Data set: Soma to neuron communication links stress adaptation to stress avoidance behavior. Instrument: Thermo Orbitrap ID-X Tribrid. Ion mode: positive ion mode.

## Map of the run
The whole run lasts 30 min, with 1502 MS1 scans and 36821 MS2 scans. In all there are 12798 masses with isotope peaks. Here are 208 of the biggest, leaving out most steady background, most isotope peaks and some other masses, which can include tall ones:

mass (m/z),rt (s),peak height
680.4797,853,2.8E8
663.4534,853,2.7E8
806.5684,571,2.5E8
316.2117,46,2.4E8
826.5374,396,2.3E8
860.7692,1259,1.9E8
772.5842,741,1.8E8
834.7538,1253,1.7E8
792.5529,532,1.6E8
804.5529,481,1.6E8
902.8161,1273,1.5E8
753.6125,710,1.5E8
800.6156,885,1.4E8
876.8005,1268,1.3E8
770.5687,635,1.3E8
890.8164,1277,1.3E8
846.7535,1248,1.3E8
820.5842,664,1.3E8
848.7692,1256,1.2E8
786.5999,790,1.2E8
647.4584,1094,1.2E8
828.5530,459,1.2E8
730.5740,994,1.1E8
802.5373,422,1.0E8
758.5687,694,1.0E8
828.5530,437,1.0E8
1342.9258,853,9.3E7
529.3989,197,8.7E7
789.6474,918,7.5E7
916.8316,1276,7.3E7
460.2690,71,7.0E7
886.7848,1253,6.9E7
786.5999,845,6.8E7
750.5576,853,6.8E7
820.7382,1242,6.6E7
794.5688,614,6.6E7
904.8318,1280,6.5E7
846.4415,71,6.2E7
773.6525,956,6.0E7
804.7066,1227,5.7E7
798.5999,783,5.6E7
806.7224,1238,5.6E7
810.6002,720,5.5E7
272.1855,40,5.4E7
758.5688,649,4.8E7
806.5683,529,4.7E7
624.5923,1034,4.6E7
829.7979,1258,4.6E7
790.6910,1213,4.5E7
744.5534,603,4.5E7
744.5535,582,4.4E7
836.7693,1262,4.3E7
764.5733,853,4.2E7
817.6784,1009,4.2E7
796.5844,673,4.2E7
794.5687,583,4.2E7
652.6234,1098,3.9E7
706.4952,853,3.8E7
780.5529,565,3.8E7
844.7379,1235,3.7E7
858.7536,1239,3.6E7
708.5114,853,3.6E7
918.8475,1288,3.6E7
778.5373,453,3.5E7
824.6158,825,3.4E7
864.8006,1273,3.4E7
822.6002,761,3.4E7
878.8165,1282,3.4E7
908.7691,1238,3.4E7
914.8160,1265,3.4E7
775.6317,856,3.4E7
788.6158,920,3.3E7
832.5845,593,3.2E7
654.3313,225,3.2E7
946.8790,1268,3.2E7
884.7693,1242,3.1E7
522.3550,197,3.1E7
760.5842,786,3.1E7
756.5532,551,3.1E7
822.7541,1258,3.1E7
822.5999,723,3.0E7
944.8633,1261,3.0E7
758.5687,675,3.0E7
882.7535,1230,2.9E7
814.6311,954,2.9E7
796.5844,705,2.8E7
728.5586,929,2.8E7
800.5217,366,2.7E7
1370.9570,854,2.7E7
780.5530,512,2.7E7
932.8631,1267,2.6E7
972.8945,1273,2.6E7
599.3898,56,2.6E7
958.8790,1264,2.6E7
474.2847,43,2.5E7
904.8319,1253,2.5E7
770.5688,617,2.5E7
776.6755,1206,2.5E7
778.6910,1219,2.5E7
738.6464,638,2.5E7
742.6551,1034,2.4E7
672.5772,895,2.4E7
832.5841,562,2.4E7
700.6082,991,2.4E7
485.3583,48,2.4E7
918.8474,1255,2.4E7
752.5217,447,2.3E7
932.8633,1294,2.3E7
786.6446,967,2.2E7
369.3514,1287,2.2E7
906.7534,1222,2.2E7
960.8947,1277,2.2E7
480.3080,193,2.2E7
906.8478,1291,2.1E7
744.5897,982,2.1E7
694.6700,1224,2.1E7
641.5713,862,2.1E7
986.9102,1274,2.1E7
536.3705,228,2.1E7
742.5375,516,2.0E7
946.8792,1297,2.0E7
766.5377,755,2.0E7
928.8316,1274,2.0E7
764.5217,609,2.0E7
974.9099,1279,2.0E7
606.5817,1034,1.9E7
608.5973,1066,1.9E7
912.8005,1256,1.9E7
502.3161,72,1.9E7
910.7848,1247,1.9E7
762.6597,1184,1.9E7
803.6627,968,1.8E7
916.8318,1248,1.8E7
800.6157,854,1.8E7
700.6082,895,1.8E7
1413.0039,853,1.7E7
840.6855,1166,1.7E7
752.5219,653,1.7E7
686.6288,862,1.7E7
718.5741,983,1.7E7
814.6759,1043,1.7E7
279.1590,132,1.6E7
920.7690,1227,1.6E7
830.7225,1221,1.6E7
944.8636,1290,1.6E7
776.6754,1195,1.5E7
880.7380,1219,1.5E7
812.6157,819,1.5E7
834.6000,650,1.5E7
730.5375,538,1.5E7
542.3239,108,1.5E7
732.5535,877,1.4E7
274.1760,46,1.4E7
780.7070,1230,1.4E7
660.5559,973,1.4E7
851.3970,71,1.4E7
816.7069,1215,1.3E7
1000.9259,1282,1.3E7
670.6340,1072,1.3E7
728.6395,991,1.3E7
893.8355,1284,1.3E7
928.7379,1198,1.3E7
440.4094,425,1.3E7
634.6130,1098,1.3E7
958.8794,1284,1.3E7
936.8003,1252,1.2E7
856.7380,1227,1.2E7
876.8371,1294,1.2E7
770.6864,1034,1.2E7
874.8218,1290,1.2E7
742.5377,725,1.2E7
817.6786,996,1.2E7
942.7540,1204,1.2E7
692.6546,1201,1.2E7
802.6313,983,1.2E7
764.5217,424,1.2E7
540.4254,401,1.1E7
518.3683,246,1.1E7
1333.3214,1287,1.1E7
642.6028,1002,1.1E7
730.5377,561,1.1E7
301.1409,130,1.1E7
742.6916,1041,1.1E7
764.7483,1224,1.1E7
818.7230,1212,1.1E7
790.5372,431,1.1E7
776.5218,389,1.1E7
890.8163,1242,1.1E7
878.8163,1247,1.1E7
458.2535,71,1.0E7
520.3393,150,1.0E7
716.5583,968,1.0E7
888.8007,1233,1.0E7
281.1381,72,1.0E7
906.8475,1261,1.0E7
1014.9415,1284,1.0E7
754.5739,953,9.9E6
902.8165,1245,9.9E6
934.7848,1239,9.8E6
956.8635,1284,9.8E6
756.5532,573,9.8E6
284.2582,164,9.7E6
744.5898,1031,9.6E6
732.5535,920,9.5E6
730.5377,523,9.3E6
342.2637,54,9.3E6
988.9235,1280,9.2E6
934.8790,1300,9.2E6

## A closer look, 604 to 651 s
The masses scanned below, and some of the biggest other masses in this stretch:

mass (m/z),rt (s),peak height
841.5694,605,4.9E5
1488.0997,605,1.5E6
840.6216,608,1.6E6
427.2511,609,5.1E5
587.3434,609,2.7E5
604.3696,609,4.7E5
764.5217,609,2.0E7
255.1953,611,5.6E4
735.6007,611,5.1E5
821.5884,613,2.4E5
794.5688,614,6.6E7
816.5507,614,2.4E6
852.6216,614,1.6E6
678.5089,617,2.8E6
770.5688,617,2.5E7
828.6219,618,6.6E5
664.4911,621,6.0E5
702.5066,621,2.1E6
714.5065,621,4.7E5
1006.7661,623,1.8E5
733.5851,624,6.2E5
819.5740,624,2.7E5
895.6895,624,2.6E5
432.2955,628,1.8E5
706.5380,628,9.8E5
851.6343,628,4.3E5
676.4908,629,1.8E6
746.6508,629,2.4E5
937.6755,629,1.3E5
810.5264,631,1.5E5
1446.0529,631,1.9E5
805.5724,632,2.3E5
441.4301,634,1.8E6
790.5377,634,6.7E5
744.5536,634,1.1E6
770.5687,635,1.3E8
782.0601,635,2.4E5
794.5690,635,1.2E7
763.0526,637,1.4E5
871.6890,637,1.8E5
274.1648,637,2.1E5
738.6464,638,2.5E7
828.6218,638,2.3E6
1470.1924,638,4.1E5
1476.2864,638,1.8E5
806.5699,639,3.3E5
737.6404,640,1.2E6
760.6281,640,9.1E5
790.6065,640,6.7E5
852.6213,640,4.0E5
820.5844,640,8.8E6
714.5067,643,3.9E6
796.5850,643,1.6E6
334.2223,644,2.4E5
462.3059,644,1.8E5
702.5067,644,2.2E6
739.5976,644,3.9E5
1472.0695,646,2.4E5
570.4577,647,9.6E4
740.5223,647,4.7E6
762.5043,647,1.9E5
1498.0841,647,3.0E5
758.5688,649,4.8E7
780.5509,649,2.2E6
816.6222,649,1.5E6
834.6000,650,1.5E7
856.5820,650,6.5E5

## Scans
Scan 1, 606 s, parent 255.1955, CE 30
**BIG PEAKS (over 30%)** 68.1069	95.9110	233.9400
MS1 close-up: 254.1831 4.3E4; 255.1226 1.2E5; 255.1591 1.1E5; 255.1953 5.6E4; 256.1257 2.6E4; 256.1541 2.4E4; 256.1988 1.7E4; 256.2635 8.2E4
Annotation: Best ion formula, uncertain: C15H27O3+. This scan alone may not settle the call. Much of the strong signal is not assigned to this ion. The spectrum may be mixed.

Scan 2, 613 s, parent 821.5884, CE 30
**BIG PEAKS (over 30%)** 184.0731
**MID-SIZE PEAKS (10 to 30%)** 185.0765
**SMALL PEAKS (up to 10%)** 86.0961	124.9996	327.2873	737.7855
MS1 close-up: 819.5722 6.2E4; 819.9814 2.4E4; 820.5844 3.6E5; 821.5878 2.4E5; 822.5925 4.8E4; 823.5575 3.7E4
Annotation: Best ion formula, uncertain: C47H83NO8P+.

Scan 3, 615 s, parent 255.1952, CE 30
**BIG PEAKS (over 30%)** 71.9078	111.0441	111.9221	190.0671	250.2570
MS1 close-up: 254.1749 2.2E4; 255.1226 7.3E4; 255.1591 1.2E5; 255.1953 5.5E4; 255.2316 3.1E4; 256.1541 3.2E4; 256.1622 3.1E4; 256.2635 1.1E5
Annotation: Best ion formula, uncertain: C15H27O3+. Much of the strong signal is not assigned to this ion. The spectrum may be mixed.

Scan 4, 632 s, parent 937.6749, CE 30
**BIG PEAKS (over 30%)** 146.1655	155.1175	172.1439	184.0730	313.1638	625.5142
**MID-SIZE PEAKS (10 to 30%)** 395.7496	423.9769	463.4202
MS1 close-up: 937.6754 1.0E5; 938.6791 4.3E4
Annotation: By mass alone: 172.1439 C8H18N3O+, 155.1175 C8H15N2O+. No formula scored well. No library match.

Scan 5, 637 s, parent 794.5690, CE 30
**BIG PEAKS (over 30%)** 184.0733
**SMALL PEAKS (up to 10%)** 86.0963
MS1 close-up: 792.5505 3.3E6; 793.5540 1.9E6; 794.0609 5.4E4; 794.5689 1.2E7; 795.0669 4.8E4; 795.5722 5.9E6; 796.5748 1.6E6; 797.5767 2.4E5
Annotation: Ion formula C45H81NO8P+; adduct and structure open.

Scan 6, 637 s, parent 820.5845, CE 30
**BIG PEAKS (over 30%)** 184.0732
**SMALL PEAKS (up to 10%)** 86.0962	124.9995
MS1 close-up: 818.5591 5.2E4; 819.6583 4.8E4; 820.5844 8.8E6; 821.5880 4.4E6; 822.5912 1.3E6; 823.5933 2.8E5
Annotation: Likely formula C47H82NO8P ([M+H]+, ion C47H83NO8P+).

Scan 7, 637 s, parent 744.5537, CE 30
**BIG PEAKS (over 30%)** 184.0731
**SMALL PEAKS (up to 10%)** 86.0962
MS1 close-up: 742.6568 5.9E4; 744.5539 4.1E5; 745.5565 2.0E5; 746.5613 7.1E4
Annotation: Ion formula C41H79NO8P+; adduct and structure open.

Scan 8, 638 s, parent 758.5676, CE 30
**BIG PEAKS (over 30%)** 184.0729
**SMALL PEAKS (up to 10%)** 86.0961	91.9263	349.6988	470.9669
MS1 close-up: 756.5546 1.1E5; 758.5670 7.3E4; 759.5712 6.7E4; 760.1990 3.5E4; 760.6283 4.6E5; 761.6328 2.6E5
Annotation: PC 34:2, C42H80NO8P, [M+H]+; phosphatidylcholine by its class-specific fragments. Only the total of carbons and double bonds is known.

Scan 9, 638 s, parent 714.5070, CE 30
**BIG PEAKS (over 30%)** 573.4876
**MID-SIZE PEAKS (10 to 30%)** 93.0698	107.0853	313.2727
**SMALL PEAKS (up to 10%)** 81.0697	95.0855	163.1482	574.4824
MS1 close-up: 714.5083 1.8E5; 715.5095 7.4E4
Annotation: phosphatidylethanolamine; PE 34:3; C39H72NO8P; [M+H]+.

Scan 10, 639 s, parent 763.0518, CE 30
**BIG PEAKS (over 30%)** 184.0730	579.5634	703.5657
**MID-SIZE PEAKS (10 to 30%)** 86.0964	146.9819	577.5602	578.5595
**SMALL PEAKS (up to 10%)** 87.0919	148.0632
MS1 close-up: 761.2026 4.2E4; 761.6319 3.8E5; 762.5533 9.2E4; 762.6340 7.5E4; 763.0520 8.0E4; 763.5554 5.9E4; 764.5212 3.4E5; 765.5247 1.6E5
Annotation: By mass alone: 87.0919 C4H11N2+, 86.0964 C5H12N+. No formula scored well. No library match. The spectrum may be mixed.

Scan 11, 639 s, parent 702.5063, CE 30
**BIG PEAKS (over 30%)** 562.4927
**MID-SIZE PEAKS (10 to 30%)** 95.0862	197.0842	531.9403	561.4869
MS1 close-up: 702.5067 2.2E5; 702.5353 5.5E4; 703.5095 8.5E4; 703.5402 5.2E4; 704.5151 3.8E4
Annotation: Ion formula C38H73NO8P+; adduct and structure open.

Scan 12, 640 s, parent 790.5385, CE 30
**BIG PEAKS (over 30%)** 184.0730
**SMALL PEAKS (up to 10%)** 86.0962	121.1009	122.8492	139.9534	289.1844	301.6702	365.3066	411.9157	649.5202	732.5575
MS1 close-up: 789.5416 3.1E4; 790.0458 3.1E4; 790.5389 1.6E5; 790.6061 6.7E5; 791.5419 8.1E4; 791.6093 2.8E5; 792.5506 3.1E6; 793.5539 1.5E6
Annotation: Likely formula C45H76NO8P ([M+H]+, ion C45H77NO8P+).

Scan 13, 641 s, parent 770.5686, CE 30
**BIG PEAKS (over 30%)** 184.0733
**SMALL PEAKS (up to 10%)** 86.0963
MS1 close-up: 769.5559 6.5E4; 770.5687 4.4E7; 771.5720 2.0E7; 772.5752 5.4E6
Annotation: Ion formula C43H81NO8P+; adduct and structure open.

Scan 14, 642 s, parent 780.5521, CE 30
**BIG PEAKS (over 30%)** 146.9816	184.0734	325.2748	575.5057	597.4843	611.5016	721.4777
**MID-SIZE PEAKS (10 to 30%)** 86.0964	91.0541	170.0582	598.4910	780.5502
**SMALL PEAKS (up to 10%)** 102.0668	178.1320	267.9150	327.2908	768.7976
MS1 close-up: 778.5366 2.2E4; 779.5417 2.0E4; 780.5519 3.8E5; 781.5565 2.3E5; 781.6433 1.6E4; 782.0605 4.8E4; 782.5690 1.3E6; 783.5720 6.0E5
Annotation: Likely formula C42H80NO8P ([M+Na]+, ion C42H80NNaO8P+).

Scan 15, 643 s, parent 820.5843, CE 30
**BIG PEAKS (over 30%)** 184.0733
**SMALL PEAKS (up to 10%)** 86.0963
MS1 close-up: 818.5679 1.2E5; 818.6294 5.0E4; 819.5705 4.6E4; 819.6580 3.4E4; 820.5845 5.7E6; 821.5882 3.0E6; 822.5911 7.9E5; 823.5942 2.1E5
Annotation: Likely formula C47H82NO8P ([M+H]+, ion C47H83NO8P+). Class: Glycerophospholipids.

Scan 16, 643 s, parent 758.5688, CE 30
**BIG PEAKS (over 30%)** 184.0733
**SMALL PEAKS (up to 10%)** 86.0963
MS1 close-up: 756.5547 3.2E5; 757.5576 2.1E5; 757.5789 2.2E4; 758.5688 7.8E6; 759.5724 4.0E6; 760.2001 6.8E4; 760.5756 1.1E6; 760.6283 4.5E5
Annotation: Lipid PC 34:2 (C42H80NO8P, [M+H]+); chains and positions are not fixed.

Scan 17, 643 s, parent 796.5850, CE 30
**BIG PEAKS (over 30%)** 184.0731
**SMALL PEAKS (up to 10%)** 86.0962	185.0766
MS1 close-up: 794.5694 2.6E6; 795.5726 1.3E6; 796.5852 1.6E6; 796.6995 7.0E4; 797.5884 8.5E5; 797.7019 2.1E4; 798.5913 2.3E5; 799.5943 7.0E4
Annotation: Likely formula C45H82NO8P ([M+H]+, ion C45H83NO8P+).

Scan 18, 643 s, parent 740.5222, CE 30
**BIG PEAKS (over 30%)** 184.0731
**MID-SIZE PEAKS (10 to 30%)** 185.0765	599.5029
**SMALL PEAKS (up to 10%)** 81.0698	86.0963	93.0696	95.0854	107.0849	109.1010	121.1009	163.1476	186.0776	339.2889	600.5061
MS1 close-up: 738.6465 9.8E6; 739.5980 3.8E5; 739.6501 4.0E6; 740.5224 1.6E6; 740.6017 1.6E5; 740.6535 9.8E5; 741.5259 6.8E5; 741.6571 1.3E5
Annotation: Ion formula C41H75NO8P+; adduct and structure open.

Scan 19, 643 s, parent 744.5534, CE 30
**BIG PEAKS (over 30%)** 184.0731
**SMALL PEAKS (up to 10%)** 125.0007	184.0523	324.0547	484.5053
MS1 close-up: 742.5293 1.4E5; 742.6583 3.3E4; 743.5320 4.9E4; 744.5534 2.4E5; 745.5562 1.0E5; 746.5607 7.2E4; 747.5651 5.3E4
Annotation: Ion formula C41H79NO8P+; adduct and structure open.

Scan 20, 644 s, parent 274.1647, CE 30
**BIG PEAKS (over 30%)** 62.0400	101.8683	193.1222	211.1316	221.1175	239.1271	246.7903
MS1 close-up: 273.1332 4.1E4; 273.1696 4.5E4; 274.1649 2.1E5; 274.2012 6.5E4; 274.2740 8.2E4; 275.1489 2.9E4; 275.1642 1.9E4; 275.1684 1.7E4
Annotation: Likely formula C13H20O5 ([M+NH4]+, ion C13H24NO5+).

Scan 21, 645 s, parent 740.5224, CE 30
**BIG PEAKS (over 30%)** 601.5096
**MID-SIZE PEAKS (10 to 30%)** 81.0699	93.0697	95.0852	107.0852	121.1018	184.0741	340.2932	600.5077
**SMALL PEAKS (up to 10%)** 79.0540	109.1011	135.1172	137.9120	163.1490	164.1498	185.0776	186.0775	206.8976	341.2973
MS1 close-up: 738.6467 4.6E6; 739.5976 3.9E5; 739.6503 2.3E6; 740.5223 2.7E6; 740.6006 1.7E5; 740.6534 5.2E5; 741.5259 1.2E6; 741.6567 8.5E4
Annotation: Ion formula C41H75NO8P+; adduct and structure open.

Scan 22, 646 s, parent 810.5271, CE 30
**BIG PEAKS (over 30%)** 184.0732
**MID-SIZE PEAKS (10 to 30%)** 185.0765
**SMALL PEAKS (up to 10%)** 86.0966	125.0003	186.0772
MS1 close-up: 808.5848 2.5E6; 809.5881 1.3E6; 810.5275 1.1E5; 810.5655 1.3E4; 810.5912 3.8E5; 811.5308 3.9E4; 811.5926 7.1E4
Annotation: Ion formula C44H77NO10P+; adduct and structure open. Class: Glycerophospholipids.
Possible structures (probability): 10% CCCCCCCCCCCCCCCC(=O)OCC(COP(=O)([O-])OCC[N+](C)(C)C)OC(=O)CCCC=CCC1C=CC(=O)C1=CC1OC1CCCCC as [M+H]+; 9% CCCCCC(=O)C=CC=CCCCCCCCC(=O)OCC(COP(=O)(O)OCC[N+](C)(C)C)OC(=O)CCCCCCCCc1oc(CCC)c(C)c1C as [M+H]+; 7% CCC=CCC(O)C=CC=CCCCCCCCC(=O)OC(COC(=O)CCCCCCCCc1oc(CCC)c(C)c1C)COP(=O)(O)OCC[N+](C)(C)C as [M+H]+; 7% CCC=CCC=CC=CC(O)CCCCCCCC(=O)OC(COC(=O)CCCCCCCCc1oc(CCC)c(C)c1C)COP(=O)(O)OCC[N+](C)(C)C as [M+H]+; 7% CCCCCC=CC=CC(=O)CCCCCCCC(=O)OCC(COP(=O)(O)OCC[N+](C)(C)C)OC(=O)CCCCCCCCc1oc(CCC)c(C)c1C as [M+H]+; 60% not listed

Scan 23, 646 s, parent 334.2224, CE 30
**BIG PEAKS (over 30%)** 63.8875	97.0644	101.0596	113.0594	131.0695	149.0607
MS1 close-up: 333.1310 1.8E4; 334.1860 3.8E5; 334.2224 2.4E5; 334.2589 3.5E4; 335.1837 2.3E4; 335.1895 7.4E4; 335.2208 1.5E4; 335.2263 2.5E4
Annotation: Ion formula C16H32NO6+; adduct and structure open.

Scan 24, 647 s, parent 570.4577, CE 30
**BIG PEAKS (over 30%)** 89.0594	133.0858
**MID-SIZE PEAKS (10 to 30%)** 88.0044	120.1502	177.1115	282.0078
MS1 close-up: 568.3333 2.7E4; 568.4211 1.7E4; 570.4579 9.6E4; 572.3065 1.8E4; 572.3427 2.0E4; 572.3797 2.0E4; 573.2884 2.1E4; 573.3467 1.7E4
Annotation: Likely formula C29H60O9 ([M+NH4]+, ion C29H64NO9+). Class: Organooxygen compounds.
Possible structures for C29H60O9 [M+NH4]+ (probability): 26% CCCCCCCCCCCC(C)OCCOCCOCCOCCOCCOCCOCCOCCO; 14% CCCCCCCCCCCCCOCCOCCOCCOCCOCCOCCOCCOCCO; 4% CCCCCCCCCCC(CC)OCCOCCOCCOCCOCCOCCOCCOCCO (in silico); 3% CCCCCCC(CCCCCC)OCCOCCOCCOCCOCCOCCOCCOCCO (in silico); 53% not listed

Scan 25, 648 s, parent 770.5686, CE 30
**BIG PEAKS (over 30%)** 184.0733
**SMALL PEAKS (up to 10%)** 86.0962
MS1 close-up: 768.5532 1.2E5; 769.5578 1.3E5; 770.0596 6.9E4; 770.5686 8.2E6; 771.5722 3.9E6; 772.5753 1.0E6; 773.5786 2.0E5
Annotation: Likely formula C43H80NO8P ([M+H]+, ion C43H81NO8P+). Class: Glycerophospholipids.

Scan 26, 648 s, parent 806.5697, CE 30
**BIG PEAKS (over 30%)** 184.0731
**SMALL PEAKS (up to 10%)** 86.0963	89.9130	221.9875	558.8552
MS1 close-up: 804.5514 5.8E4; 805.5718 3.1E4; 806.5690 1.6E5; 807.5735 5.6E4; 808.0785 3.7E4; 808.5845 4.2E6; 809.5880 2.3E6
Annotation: Level 3: PC 38:6 | C46H80NO8P | [M+H]+. Only the total of carbons and double bonds is known.

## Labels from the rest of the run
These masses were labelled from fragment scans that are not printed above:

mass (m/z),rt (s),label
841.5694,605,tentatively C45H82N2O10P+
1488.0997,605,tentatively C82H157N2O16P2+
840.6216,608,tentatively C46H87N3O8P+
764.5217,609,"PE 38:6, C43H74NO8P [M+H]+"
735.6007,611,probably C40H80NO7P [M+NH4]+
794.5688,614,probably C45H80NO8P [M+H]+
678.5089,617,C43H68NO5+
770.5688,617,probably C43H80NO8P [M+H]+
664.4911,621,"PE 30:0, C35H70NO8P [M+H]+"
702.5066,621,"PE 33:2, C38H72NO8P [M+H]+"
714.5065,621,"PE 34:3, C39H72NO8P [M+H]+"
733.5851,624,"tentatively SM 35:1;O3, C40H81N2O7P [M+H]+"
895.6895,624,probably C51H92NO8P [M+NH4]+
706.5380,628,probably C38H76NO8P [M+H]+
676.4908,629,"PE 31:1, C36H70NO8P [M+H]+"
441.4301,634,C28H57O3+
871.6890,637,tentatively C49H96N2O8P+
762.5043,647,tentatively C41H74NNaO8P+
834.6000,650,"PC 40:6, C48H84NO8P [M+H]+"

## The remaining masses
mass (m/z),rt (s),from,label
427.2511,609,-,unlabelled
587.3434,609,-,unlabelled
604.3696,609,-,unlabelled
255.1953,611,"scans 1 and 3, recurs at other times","tentatively C15H27O3+ (the spectrum may be mixed) (perhaps background, or a peak's tail)"
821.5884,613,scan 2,perhaps an isotope peak of C47H83NO8P+
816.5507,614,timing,probably [M+Na]+ of the molecule that gives 794.5688 (C45H80NO8P)
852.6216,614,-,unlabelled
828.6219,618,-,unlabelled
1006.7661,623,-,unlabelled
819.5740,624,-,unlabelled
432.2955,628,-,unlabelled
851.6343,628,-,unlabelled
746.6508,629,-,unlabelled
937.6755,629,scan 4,unlabelled
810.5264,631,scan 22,C44H77NO10P+
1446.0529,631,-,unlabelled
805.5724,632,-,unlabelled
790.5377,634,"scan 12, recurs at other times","probably C45H76NO8P [M+H]+ (perhaps background, or a peak's tail)"
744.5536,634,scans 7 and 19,C41H79NO8P+
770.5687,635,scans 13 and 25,probably C43H80NO8P [M+H]+
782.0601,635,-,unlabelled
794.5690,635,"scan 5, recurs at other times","C45H81NO8P+ (perhaps background, or a peak's tail)"
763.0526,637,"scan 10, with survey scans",probably an isotope peak of 762.5530
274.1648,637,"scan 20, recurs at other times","probably C13H20O5 [M+NH4]+ (perhaps background, or a peak's tail)"
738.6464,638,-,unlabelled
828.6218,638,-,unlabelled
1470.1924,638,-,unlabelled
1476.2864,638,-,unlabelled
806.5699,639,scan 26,"PC 38:6, C46H80NO8P [M+H]+"
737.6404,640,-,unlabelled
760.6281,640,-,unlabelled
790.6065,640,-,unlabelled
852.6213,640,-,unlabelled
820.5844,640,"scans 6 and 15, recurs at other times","probably C47H82NO8P [M+H]+ (perhaps background, or a peak's tail)"
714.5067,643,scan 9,"PE 34:3, C39H72NO8P [M+H]+"
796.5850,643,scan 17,probably C45H82NO8P [M+H]+
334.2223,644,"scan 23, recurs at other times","C16H32NO6+ (perhaps background, or a peak's tail)"
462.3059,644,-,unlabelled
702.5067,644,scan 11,C38H73NO8P+
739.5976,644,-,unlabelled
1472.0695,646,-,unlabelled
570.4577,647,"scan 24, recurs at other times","probably C29H60O9 [M+NH4]+ (perhaps background, or a peak's tail)"
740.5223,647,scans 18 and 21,C41H75NO8P+
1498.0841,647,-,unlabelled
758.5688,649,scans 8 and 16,"PC 34:2, C42H80NO8P [M+H]+"
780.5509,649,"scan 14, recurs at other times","probably C42H80NO8P [M+Na]+ (perhaps background, or a peak's tail)"
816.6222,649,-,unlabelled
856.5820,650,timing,probably [M+Na]+ of the molecule that gives 834.6000 (PC 40:6)

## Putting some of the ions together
- At 614 s, 2 masses probably come from one molecule, C45H80NO8P: 794.5688 [M+H]+ and 816.5507 [M+Na]+.
- At 650 s, 2 masses probably come from one molecule, PC 40:6 (C48H84NO8P): 834.6000 [M+H]+ and 856.5820 [M+Na]+.